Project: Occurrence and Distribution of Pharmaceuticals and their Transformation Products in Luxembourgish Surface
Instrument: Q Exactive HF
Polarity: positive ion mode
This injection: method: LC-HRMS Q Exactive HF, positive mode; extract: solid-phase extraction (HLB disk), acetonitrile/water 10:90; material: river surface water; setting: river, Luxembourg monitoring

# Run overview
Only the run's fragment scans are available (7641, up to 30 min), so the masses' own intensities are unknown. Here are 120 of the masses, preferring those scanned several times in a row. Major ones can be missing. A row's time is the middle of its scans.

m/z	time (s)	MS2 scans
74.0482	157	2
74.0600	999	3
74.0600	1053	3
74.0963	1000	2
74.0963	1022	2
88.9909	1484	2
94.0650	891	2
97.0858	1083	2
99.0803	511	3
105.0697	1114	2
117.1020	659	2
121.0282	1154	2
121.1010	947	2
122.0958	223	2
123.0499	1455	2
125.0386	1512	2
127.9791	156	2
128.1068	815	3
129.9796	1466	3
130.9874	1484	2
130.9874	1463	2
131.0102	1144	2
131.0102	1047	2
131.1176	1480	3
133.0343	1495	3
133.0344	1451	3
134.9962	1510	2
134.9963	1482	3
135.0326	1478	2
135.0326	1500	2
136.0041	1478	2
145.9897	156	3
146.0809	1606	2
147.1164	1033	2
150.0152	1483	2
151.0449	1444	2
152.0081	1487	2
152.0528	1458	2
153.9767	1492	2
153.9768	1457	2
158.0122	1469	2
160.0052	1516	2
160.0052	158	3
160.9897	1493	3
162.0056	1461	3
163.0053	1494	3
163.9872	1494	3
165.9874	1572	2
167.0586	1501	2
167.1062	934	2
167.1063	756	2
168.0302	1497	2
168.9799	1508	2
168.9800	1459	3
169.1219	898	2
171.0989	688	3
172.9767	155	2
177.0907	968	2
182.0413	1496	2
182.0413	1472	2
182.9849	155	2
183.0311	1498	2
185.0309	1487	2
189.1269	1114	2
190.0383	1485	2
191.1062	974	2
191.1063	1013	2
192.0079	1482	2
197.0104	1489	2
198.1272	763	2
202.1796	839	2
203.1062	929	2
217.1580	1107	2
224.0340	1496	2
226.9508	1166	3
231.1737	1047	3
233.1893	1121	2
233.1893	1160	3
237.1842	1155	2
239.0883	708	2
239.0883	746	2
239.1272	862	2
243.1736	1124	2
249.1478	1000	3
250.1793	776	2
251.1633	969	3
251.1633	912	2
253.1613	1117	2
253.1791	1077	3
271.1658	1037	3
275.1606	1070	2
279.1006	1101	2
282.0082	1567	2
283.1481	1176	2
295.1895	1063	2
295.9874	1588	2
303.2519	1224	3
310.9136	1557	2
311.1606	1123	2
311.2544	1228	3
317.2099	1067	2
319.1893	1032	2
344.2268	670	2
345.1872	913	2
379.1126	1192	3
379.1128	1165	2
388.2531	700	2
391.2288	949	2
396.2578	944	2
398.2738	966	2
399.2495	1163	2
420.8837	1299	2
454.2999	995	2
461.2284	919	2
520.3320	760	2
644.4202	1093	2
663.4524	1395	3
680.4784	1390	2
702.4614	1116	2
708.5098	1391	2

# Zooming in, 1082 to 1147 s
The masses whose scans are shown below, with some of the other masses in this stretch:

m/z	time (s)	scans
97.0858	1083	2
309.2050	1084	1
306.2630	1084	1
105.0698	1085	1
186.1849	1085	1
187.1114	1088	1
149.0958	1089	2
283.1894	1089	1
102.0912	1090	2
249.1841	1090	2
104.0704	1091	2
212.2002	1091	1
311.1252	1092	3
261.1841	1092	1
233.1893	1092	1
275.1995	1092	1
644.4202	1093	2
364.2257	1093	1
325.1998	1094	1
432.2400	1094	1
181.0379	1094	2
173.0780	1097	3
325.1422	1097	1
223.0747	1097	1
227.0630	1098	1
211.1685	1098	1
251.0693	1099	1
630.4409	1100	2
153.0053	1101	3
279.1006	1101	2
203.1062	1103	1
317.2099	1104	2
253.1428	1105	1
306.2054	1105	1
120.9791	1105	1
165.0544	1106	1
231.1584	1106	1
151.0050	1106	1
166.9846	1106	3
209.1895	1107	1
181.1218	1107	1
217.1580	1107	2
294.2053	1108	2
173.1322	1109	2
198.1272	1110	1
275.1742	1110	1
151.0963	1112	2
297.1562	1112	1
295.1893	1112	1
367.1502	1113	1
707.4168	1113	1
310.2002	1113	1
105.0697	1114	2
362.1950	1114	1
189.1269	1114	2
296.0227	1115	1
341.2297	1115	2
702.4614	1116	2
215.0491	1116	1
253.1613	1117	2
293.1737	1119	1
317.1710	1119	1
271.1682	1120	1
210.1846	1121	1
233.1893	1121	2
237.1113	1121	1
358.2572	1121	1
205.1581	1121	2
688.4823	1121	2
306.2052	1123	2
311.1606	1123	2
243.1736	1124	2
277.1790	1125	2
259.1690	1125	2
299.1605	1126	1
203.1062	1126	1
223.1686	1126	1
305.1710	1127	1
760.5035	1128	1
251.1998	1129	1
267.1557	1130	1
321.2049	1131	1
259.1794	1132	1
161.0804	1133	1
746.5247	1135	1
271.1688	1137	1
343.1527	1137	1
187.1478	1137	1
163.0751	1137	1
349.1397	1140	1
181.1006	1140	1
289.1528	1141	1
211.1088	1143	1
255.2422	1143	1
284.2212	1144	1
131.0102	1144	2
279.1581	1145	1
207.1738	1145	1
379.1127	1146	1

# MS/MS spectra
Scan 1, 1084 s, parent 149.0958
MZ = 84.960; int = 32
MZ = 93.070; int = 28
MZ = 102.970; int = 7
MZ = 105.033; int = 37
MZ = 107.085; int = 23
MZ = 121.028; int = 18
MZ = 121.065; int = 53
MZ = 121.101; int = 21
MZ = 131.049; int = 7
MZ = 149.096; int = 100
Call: Composition C10H13O+; not identified further. Confidence 1.00.
Peak formulas, by exact mass: 93.070 C7H9+ (C3H4O lost) | 105.033 C7H5O+ (C3H8 lost) | 107.085 C8H11+ (C2H2O lost) | 121.065 C8H9O+ (C2H4 lost) | 121.101 C9H13+ (CO lost) | 149.096 precursor

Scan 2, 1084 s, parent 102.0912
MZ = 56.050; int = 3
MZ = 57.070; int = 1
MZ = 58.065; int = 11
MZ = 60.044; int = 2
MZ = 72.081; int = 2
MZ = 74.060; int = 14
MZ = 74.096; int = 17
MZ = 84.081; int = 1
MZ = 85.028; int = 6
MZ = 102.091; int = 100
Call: Composition C5H12NO+; not identified further. Confidence 1.00.
Peak formulas, by exact mass: 56.050 C3H6N+ (C2H6O lost) | 57.070 C4H9+ (CH3NO lost) | 58.065 C3H8N+ (C2H4O lost) | 60.044 C2H6NO+ (C3H6 lost) | 72.081 C4H10N+ (CH2O lost) | 74.060 C3H8NO+ (C2H4 lost) | 74.096 C4H12N+ (CO lost) | 84.081 C5H10N+ (H2O lost) | 102.091 precursor

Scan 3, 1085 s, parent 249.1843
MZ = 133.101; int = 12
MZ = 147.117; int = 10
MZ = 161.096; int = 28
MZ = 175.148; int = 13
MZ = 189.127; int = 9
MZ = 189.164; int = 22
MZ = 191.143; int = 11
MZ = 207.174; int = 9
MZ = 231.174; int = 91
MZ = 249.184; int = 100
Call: Composition C16H25O2+; not identified further. Confidence 1.00.
Peak formulas, by exact mass: 133.101 C10H13+ | 147.117 C11H15+ | 161.096 C11H13O+ (C5H12O lost) | 175.148 C13H19+ (C3H6O2 lost) | 189.127 C13H17O+ (C3H8O lost) | 189.164 C14H21+ (C2H4O2 lost) | 191.143 C13H19O+ (C3H6O lost) | 207.174 C14H23O+ (C2H2O lost) | 231.174 C16H23O+ (H2O lost) | 249.184 precursor

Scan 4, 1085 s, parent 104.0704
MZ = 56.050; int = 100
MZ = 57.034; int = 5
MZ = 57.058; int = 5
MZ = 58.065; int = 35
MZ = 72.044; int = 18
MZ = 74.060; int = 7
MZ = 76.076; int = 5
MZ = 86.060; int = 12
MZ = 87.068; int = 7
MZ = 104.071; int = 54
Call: C4H10NO2+; most likely C4H9NO2 as [M+H]+. No structure assigned. Confidence 0.88.
Peak formulas, by exact mass: 56.050 C3H6N+ (CH4O2 lost) | 57.034 C3H5O+ (CH5NO lost) | 58.065 C3H8N+ (CH2O2 lost) | 72.044 C3H6NO+ (CH4O lost) | 74.060 C3H8NO+ (CH2O lost) | 76.076 C3H10NO+ (CO lost) | 86.060 C4H8NO+ (H2O lost) | 104.071 precursor

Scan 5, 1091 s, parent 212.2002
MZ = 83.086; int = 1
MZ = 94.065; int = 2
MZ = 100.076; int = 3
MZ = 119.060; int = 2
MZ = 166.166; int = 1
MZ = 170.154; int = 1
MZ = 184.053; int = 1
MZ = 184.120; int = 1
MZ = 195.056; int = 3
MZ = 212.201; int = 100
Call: [M+H]+ of C13H25NO; best candidate, uncertain: N-Ethyl-4-menthane-3-carboxamide, CCNC(=O)C1CC(C)CCC1C(C)C.

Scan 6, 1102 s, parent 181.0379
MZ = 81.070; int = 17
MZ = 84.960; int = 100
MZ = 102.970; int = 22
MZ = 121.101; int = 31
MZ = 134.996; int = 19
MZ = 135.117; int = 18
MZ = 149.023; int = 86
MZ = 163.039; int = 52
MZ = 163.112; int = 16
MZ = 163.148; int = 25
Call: Likely calcium adduct ion: CaC4H13O5+. Confidence 0.87.

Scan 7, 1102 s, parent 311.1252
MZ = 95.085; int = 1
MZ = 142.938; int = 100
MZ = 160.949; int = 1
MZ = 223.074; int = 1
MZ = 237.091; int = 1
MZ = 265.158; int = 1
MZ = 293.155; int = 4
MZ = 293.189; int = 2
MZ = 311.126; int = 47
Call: Ion formula probably C17H20NaO4+. This ion alone may not settle the call. Much of the strong signal is not assigned to this ion.

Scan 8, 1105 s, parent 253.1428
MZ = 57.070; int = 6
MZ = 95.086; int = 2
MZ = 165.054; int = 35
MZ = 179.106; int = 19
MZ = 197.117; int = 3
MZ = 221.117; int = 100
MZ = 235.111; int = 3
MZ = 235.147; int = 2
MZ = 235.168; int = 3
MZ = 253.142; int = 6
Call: C14H21O4+; most likely C14H20O4 as [M+H]+. No structure assigned. Confidence 0.84.
Peak formulas, by exact mass: 57.070 C4H9+ | 165.054 C9H9O3+ (C5H12O lost) | 179.106 C11H15O2+ (C3H6O2 lost) | 221.117 C13H17O3+ (CH4O lost) | 253.142 precursor

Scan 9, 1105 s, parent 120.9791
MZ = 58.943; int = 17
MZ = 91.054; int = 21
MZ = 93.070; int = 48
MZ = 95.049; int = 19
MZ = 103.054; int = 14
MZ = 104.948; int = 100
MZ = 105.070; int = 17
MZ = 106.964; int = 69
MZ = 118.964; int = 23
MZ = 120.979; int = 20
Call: Likely nickel adduct ion: NiC2H7O2+. Confidence 0.88.

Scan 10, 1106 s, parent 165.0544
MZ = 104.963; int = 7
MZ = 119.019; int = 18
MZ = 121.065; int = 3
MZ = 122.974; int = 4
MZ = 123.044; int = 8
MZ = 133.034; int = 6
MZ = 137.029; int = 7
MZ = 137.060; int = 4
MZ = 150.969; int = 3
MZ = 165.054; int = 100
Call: Composition C9H9O3+; not identified further. This scan alone may not settle the call.

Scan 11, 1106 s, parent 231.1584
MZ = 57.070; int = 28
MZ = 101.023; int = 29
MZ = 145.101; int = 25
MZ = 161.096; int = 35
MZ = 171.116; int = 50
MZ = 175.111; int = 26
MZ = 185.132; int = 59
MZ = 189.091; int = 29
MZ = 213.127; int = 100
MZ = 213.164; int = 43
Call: Ion formula probably C12H23O4+. The call may need more than this one scan.

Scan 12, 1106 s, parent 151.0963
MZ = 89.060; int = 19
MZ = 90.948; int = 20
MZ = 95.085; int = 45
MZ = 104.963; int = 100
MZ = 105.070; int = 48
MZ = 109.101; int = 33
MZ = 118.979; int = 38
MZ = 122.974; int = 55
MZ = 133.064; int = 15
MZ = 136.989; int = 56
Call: C6H15O4+; most likely C6H14O4 as [M+H]+. No structure assigned. Much of the strong signal is not assigned to this ion.

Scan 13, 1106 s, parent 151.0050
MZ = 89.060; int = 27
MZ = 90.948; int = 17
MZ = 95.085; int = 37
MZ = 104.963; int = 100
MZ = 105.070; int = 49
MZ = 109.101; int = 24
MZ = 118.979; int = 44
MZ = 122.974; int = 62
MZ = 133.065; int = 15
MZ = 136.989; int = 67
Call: Reads as inorganic or metal-containing ion. Confidence 0.80.

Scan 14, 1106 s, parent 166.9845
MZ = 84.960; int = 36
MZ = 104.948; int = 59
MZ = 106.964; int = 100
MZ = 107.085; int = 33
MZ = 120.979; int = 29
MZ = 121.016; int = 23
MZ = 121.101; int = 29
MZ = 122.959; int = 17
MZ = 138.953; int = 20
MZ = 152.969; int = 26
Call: Likely nickel adduct ion: NiC3H9O4+. Confidence 0.69.

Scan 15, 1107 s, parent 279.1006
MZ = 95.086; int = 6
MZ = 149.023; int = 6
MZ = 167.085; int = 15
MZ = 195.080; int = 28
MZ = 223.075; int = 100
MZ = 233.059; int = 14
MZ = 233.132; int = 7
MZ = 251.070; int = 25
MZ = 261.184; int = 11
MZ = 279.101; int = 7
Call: C18H15O3+; most likely C18H14O3 as [M+H]+. No structure assigned. Confidence 0.80.
Peak formulas, by exact mass: 149.023 C8H5O3+ | 167.085 C13H11+ | 195.080 C14H11O+ (C4H4O2 lost) | 223.075 C15H11O2+ (C3H4O lost) | 233.059 C16H9O2+ (C2H6O lost) | 251.070 C16H11O3+ (C2H4 lost) | 279.101 precursor
Chance of each structure: 2-ethoxy-3-phenylnaphthalene-1,4-dione, CCOC1=C(c2ccccc2)C(=O)c2ccccc2C1=O as [M+H]+ 0.49 | 2-ethoxy-6-phenylnaphthalene-1,4-dione, CCOC1=CC(=O)c2cc(-c3ccccc3)ccc2C1=O as [M+H]+ 0.07 | ethyl 2-[3-(2-hydroxyphenyl)prop-2-enoyl]benzoate, CCOC(=O)c1ccccc1C(=O)C=Cc1ccccc1O as [M+H-H2O]+ 0.04 | CCOC1=C(c2ccccc2)C(=O)C(=O)c2ccccc21 as [M+H]+ (in silico) 0.03 | something else 0.37

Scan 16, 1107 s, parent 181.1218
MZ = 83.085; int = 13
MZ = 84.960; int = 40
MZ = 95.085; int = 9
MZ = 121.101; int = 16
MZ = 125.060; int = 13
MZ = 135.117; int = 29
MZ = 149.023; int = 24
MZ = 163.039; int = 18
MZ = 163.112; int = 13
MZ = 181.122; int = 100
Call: C11H17O2+; most likely C11H16O2 as [M+H]+. No structure assigned. Confidence 0.75.
Peak formulas, by exact mass: 83.085 C6H11+ (C5H6O2 lost) | 95.085 C7H11+ (C4H6O2 lost) | 121.101 C9H13+ (C2H4O2 lost) | 125.060 C7H9O2+ (C4H8 lost) | 135.117 C10H15+ (CH2O2 lost) | 163.112 C11H15O+ (H2O lost) | 181.122 precursor
Chance of each structure for C11H16O2 [M+H]+: Dihydroactinidiolide, CC1(C)CCCC2(C)OC(=O)C=C12 0.23 | something else 0.77

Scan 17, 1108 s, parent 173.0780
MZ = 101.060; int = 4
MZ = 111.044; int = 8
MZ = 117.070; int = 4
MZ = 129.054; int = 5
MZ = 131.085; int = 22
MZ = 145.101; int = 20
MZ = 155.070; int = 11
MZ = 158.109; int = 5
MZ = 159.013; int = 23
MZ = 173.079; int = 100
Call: Ion formula probably C6H14NaO4+. This ion alone may not settle the call.

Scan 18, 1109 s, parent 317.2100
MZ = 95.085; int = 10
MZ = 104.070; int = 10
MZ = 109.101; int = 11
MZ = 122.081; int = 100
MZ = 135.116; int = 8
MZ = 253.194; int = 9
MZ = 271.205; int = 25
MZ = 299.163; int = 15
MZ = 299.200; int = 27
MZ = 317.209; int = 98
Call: Ion formula probably C20H29O3+.

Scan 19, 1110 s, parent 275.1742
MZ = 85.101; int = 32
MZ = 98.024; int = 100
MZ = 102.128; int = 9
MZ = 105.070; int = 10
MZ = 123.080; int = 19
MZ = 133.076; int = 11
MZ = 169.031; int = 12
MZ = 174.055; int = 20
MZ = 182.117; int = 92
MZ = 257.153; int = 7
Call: C16H23N2O2+; most likely C16H22N2O2 as [M+H]+. No structure assigned. Confidence 0.79.
Peak formulas, by exact mass: 85.101 C6H13+ | 98.024 C4H4NO2+ | 102.128 C6H16N+ | 105.070 C8H9+ | 123.080 C8H11O+ | 133.076 C8H9N2+ | 174.055 C10H8NO2+ | 182.117 C10H16NO2+ (C6H7N lost)
Chance of each structure for C16H22N2O2 [M+H]+: N'-(3,3-dimethylbutan-2-yl)-N-phenylbut-2-enediamide, CC(NC(=O)C=CC(=O)Nc1ccccc1)C(C)(C)C 0.11 | something else 0.89

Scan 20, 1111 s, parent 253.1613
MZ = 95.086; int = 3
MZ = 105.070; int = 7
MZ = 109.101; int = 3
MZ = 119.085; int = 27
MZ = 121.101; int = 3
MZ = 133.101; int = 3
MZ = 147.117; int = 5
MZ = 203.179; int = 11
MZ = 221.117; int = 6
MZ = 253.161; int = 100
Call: Ion formula probably C15H25OS+. This scan alone may not settle the call. Confidence 0.81.
Peak formulas, by exact mass: 95.086 C7H11+ | 105.070 C8H9+ | 109.101 C8H13+ | 119.085 C9H11+ | 121.101 C9H13+ | 133.101 C10H13+ | 147.117 C11H15+ | 203.179 C15H23+ (H2OS lost) | 253.161 precursor

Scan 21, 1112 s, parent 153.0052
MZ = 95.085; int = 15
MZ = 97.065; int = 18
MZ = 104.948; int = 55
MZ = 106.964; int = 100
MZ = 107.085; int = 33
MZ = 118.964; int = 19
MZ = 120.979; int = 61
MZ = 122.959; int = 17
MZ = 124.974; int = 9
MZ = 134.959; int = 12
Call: Reads as inorganic or metal-containing ion. This scan alone may not settle the call. Confidence 0.78.

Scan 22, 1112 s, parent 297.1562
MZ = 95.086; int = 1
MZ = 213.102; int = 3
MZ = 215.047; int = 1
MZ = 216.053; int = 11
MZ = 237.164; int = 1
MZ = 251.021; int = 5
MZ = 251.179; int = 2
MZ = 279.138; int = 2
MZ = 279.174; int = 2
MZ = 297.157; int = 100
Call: Appears at about the same time as scan 19, and the two masses fit one molecule, C16H22N2O2, as [M+H]+ there and [M+Na]+ here. The ion is then C16H22N2NaO2+.

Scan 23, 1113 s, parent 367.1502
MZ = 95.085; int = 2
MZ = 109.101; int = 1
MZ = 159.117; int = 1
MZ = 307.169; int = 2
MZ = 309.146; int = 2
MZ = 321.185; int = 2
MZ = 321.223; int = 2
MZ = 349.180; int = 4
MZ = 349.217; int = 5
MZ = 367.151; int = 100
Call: Ion formula probably C20H24NaO5+. This scan alone may not settle the call. Confidence 0.67.
Peak formulas, by exact mass: 95.085 C7H11+ | 109.101 C8H13+ | 159.117 C12H15+ | 367.151 precursor

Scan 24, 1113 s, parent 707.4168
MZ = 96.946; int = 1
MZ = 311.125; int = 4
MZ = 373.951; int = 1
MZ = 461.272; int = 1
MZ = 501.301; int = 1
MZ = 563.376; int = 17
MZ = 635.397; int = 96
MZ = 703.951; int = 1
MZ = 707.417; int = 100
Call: C33H64NaO14+; most likely C33H64O14 as [M+Na]+. No structure assigned. This ion alone may not settle the call. Confidence 0.84.

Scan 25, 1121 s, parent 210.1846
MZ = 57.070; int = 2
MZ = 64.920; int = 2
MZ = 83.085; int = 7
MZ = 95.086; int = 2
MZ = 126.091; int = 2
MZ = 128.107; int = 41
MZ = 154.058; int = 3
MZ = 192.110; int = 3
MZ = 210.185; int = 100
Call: Composition C13H24NO+; not identified further. Confidence 1.00.
Peak formulas, by exact mass: 57.070 C4H9+ | 83.085 C6H11+ | 95.086 C7H11+ | 128.107 C7H14NO+ (C6H10 lost) | 210.185 precursor

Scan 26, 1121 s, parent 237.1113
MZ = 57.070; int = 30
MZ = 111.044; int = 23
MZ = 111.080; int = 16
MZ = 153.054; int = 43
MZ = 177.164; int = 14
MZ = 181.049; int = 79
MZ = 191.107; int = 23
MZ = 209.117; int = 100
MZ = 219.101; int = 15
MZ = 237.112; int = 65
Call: Composition C13H17O4+; not identified further. Confidence 0.99.
Peak formulas, by exact mass: 57.070 C4H9+ | 111.044 C6H7O2+ | 111.080 C7H11O+ | 153.054 C8H9O3+ (C5H8O lost) | 181.049 C9H9O4+ (C4H8 lost) | 191.107 C12H15O2+ (CH2O2 lost) | 209.117 C12H17O3+ (CO lost) | 219.101 C13H15O3+ (H2O lost) | 237.112 precursor

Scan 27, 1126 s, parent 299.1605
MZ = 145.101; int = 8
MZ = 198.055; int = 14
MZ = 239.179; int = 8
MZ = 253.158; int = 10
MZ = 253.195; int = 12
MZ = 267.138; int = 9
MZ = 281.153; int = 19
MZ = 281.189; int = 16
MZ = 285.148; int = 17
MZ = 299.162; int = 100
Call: Composition C17H24NaO3+; not identified further. This ion alone may not settle the call. Confidence 0.97.
Peak formulas, by exact mass: 145.101 C11H13+ | 281.153 C17H22NaO2+ (H2O lost) | 285.148 C16H22NaO3+ (CH2 lost) | 299.162 precursor

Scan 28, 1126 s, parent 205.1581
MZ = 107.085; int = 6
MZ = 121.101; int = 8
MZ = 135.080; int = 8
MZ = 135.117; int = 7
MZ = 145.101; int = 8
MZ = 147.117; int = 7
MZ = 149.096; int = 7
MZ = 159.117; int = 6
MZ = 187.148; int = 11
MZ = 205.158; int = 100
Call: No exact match. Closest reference: b-Caryophyllene oxide, C=C1CCC2OC2(C)CCC2C1CC2(C)C ([M+H]+ 221.1900), shifted by -16.0313 (-CH4). Ion C14H21O+, neutral C14H20O. The formula is firmer than the structure.
Peak formulas, by exact mass: 107.085 C8H11+ (C6H10O lost) | 121.101 C9H13+ (C5H8O lost) | 135.080 C9H11O+ (C5H10 lost) | 135.117 C10H15+ (C4H6O lost) | 145.101 C11H13+ (C3H8O lost) | 147.117 C11H15+ (C3H6O lost) | 149.096 C10H13O+ (C4H8 lost) | 159.117 C12H15+ (C2H6O lost) | 187.148 C14H19+ (H2O lost) | 205.158 precursor

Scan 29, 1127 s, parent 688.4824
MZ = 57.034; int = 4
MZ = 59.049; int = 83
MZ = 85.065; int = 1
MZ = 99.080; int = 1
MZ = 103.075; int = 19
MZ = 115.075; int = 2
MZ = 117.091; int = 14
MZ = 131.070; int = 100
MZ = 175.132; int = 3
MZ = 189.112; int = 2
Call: C33H70NO13+; most likely C33H66O13 as [M+NH4]+. No structure assigned. Confidence 0.96. Likely class: Organooxygen compounds.
Peak formulas, by exact mass: 59.049 C3H7O+ | 103.075 C5H11O2+ | 117.091 C6H13O2+ | 131.070 C6H11O3+
Chance of each structure for C33H66O13 [M+NH4]+: CC(O)COC(C)COC(C)COC(C)COC(C)COC(C)COC(C)COC(C)COC(C)COC(C)COC(C)C(=O)O (in silico) 0.10 | CC(O)COC(C)COC(C)COC(C)COC(C)COC(C)COC(C)COC(C)COC(C)COC(C)COCCC(=O)O 0.08 | something else 0.82

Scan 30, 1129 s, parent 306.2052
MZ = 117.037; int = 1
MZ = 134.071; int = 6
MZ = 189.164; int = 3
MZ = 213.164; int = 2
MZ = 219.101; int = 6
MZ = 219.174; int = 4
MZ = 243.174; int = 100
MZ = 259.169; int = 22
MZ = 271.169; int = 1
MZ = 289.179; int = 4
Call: Ion formula probably C18H28NO3+. Confidence 0.76.
Peak formulas, by exact mass: 219.101 C13H15O3+ (C5H13N lost) | 219.174 C15H23O+ (C3H5NO2 lost) | 243.174 C17H23O+ (CH5NO2 lost) | 259.169 C17H23O2+ (CH5NO lost) | 289.179 C18H25O3+ (NH3 lost)

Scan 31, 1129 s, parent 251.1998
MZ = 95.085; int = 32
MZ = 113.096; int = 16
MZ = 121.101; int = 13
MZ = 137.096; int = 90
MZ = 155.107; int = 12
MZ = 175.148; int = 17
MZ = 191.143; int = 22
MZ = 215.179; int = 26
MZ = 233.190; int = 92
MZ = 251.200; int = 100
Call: Composition C16H27O2+; not identified further. Confidence 1.00.
Peak formulas, by exact mass: 95.085 C7H11+ | 113.096 C7H13O+ | 121.101 C9H13+ | 137.096 C9H13O+ | 155.107 C9H15O2+ (C7H12 lost) | 175.148 C13H19+ (C3H8O2 lost) | 191.143 C13H19O+ (C3H8O lost) | 215.179 C16H23+ (2 H2O lost) | 233.190 C16H25O+ (H2O lost) | 251.200 precursor

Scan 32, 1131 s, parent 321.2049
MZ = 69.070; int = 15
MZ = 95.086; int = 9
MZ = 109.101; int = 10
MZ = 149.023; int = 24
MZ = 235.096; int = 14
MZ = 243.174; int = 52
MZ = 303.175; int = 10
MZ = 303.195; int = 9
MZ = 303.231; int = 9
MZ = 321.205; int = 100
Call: C19H29O4+; most likely C19H28O4 as [M+H]+. No structure assigned. Confidence 0.83.
Peak formulas, by exact mass: 69.070 C5H9+ | 95.086 C7H11+ | 109.101 C8H13+ | 149.023 C8H5O3+ | 235.096 C13H15O4+ (C6H14 lost) | 243.174 C17H23O+ (C2H6O3 lost) | 303.195 C19H27O3+ (H2O lost) | 321.205 precursor

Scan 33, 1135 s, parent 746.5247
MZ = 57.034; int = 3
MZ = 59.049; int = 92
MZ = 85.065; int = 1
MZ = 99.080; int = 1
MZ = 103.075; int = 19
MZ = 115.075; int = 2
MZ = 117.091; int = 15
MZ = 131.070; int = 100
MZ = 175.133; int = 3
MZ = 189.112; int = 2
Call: C36H76NO14+; most likely C36H72O14 as [M+NH4]+. No structure assigned. Confidence 0.94. Likely class: Organooxygen compounds.
Peak formulas, by exact mass: 59.049 C3H7O+ | 103.075 C5H11O2+ | 117.091 C6H13O2+ | 131.070 C6H11O3+
Chance of each structure for C36H72O14 [M+NH4]+: CC(O)COC(C)COC(C)COC(C)COC(C)COC(C)COC(C)COC(C)COC(C)COC(C)COC(C)COCCC(=O)O 0.16 | something else 0.84

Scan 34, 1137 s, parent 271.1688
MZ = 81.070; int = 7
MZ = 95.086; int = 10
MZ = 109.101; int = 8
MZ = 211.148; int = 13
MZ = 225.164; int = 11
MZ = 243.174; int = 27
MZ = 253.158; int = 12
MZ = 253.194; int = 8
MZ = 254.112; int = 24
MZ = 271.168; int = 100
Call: Composition C18H23O2+; not identified further. Confidence 0.99.
Peak formulas, by exact mass: 81.070 C6H9+ | 95.086 C7H11+ | 109.101 C8H13+ | 211.148 C16H19+ (C2H4O2 lost) | 225.164 C17H21+ (CH2O2 lost) | 243.174 C17H23O+ (CO lost) | 253.158 C18H21O+ (H2O lost) | 271.168 precursor

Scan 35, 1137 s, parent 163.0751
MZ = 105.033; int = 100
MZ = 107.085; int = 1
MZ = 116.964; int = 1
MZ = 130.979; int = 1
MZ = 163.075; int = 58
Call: C10H11O2+; most likely C10H10O2 as [M+H]+. No structure assigned. Confidence 0.83.
Peak formulas, by exact mass: 105.033 C7H5O+ (C3H6O lost) | 163.075 precursor
Chance of each structure for C10H10O2 [M+H]+: Allyl benzoate, C=CCOC(=O)c1ccccc1 0.34 | Benzoylacetone, CC(=O)CC(=O)c1ccccc1 0.09 | 1-hexa-1,3,5-triynoxybutan-2-ol, C#CC#CC#COCC(O)CC 0.03 | something else 0.54

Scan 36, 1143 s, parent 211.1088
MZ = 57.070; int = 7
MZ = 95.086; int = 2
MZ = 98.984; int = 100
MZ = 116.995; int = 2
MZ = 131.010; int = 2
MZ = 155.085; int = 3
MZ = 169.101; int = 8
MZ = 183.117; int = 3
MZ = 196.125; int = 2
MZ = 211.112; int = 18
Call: C8H20O4P+; most likely C8H19O4P as [M+H]+. No structure assigned. Confidence 0.76.
Peak formulas, by exact mass: 57.070 C4H9+ | 98.984 H4O4P+ | 211.112 precursor

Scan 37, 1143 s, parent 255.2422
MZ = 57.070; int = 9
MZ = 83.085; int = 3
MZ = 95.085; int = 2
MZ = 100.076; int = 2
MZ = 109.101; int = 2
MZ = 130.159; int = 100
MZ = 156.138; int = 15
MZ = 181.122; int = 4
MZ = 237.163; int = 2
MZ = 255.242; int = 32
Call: C15H31N2O+; most likely C15H30N2O as [M+H]+. No structure assigned. Confidence 0.98. Likely class: Organic carbonic acids and derivatives.
Peak formulas, by exact mass: 57.070 C4H9+ | 130.159 C8H20N+ | 156.138 C9H18NO+ (C6H13N lost) | 255.242 precursor
Chance of each structure for C15H30N2O [M+H]+: 1,1-dibutyl-3-cyclohexylurea, CCCCN(CCCC)C(=O)NC1CCCCC1 0.32 | 3-cyclohexyl-1,1-bis(2-methylpropyl)urea, CC(C)CN(CC(C)C)C(=O)NC1CCCCC1 0.17 | something else 0.51

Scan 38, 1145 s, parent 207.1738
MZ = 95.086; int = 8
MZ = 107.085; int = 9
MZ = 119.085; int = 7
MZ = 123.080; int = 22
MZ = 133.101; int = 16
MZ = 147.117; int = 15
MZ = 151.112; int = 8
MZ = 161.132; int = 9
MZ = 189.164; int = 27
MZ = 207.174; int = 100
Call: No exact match. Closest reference: b-Caryophyllene oxide, C=C1CCC2OC2(C)CCC2C1CC2(C)C ([M+H]+ 221.1900), shifted by -14.0157 (-CH2). Formula C14H22O, [M+H]+. Likely change: one CH2 fewer (demethylated form or lower homolog). The link is tentative.
Peak formulas, by exact mass: 95.086 C7H11+ | 107.085 C8H11+ | 119.085 C9H11+ (C5H12O lost) | 123.080 C8H11O+ (C6H12 lost) | 133.101 C10H13+ (C4H10O lost) | 147.117 C11H15+ (C3H8O lost) | 151.112 C10H15O+ (C4H8 lost) | 161.132 C12H17+ (C2H6O lost) | 189.164 C14H21+ (H2O lost) | 207.174 precursor

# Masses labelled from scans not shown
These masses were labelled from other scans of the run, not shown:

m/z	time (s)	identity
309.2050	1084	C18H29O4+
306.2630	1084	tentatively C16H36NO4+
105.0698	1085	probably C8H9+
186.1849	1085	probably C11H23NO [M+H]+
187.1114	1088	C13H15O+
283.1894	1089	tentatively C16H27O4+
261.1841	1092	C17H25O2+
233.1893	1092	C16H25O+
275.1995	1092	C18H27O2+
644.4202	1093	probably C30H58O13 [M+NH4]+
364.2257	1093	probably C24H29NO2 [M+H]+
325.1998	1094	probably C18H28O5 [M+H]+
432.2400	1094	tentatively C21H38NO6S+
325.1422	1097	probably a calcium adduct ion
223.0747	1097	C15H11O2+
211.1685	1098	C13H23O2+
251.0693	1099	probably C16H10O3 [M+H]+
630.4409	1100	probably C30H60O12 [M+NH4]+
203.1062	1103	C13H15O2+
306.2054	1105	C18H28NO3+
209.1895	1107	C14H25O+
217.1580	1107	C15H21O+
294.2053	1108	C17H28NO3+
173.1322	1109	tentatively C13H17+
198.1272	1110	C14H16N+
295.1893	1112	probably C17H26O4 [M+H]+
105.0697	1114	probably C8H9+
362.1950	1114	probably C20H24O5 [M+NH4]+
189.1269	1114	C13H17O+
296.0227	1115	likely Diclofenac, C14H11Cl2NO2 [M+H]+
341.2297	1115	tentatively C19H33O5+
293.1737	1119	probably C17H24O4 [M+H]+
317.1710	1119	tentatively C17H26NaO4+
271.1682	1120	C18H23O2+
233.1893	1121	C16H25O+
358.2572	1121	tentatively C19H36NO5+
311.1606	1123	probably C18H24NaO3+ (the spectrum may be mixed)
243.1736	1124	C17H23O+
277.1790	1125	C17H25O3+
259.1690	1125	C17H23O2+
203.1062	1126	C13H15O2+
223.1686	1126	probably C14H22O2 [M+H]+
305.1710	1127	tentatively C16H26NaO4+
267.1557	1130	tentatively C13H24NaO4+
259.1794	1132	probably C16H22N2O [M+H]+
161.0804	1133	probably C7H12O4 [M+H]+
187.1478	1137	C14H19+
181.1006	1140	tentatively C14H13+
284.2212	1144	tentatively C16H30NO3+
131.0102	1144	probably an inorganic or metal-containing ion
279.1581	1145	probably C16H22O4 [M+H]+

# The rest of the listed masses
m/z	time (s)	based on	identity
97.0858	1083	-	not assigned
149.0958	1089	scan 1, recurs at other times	C10H13O+ (perhaps background, or a peak's tail)
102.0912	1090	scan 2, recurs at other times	C5H12NO+ (perhaps background, or a peak's tail)
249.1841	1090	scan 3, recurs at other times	C16H25O2+ (perhaps background, or a peak's tail)
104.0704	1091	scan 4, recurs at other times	probably C4H9NO2 [M+H]+ (perhaps background, or a peak's tail)
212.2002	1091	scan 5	tentatively N-Ethyl-4-menthane-3-carboxamide, C13H25NO [M+H]+
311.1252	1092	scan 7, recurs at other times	tentatively C17H20NaO4+ (the spectrum may be mixed) (perhaps background, or a peak's tail)
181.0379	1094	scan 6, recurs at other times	probably a calcium adduct ion (perhaps background, or a peak's tail)
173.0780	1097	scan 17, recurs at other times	tentatively C6H14NaO4+ (perhaps background, or a peak's tail)
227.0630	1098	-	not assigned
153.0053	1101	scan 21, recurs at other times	probably an inorganic or metal-containing ion (perhaps background, or a peak's tail)
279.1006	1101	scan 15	probably C18H14O3 [M+H]+
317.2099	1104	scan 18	tentatively C20H29O3+
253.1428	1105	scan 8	probably C14H20O4 [M+H]+
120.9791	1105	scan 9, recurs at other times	probably a nickel adduct ion (perhaps background, or a peak's tail)
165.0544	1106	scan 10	probably C9H9O3+
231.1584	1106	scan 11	tentatively C12H23O4+
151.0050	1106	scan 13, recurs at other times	probably an inorganic or metal-containing ion (perhaps background, or a peak's tail)
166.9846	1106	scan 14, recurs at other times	probably a nickel adduct ion (perhaps background, or a peak's tail)
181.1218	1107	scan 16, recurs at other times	probably C11H16O2 [M+H]+ (perhaps background, or a peak's tail)
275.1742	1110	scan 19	probably C16H22N2O2 [M+H]+
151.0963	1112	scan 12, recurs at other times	probably C6H14O4 [M+H]+ (the spectrum may be mixed) (perhaps background, or a peak's tail)
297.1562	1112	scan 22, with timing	probably [M+Na]+ of the molecule that gives 275.1742 (C16H22N2O2)
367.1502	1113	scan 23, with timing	probably [M+Na]+ of the molecule that gives 362.1950 (C20H24O5)
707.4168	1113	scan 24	probably C33H64O14 [M+Na]+
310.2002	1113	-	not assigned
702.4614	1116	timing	probably [M+NH4]+ of the molecule that gives 707.4168 (C33H64O14)
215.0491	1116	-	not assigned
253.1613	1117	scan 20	tentatively C15H25OS+
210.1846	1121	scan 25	C13H24NO+
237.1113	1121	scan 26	C13H17O4+
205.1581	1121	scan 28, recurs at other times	probably C14H20O [M+H]+ (perhaps background, or a peak's tail)
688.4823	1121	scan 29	probably C33H66O13 [M+NH4]+
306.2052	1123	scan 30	tentatively C18H28NO3+
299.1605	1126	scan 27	probably C17H24NaO3+
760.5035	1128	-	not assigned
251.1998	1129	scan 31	C16H27O2+
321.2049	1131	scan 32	probably C19H28O4 [M+H]+
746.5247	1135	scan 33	probably C36H72O14 [M+NH4]+
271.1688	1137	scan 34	C18H23O2+
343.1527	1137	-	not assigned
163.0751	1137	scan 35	probably C10H10O2 [M+H]+
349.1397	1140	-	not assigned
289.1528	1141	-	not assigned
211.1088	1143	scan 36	probably C8H19O4P [M+H]+
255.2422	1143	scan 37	probably C15H30N2O [M+H]+
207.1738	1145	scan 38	probably C14H22O [M+H]+
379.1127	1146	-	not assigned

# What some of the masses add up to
- At 1110 s, 2 masses probably come from one molecule, C16H22N2O2: 275.1742 [M+H]+ and 297.1562 [M+Na]+.
- At 1113 s, 2 masses probably come from one molecule, C33H64O14: 707.4168 [M+Na]+ and 702.4614 [M+NH4]+.
- At 1114 s, 2 masses probably come from one molecule, C20H24O5: 362.1950 [M+NH4]+ and 367.1502 [M+Na]+.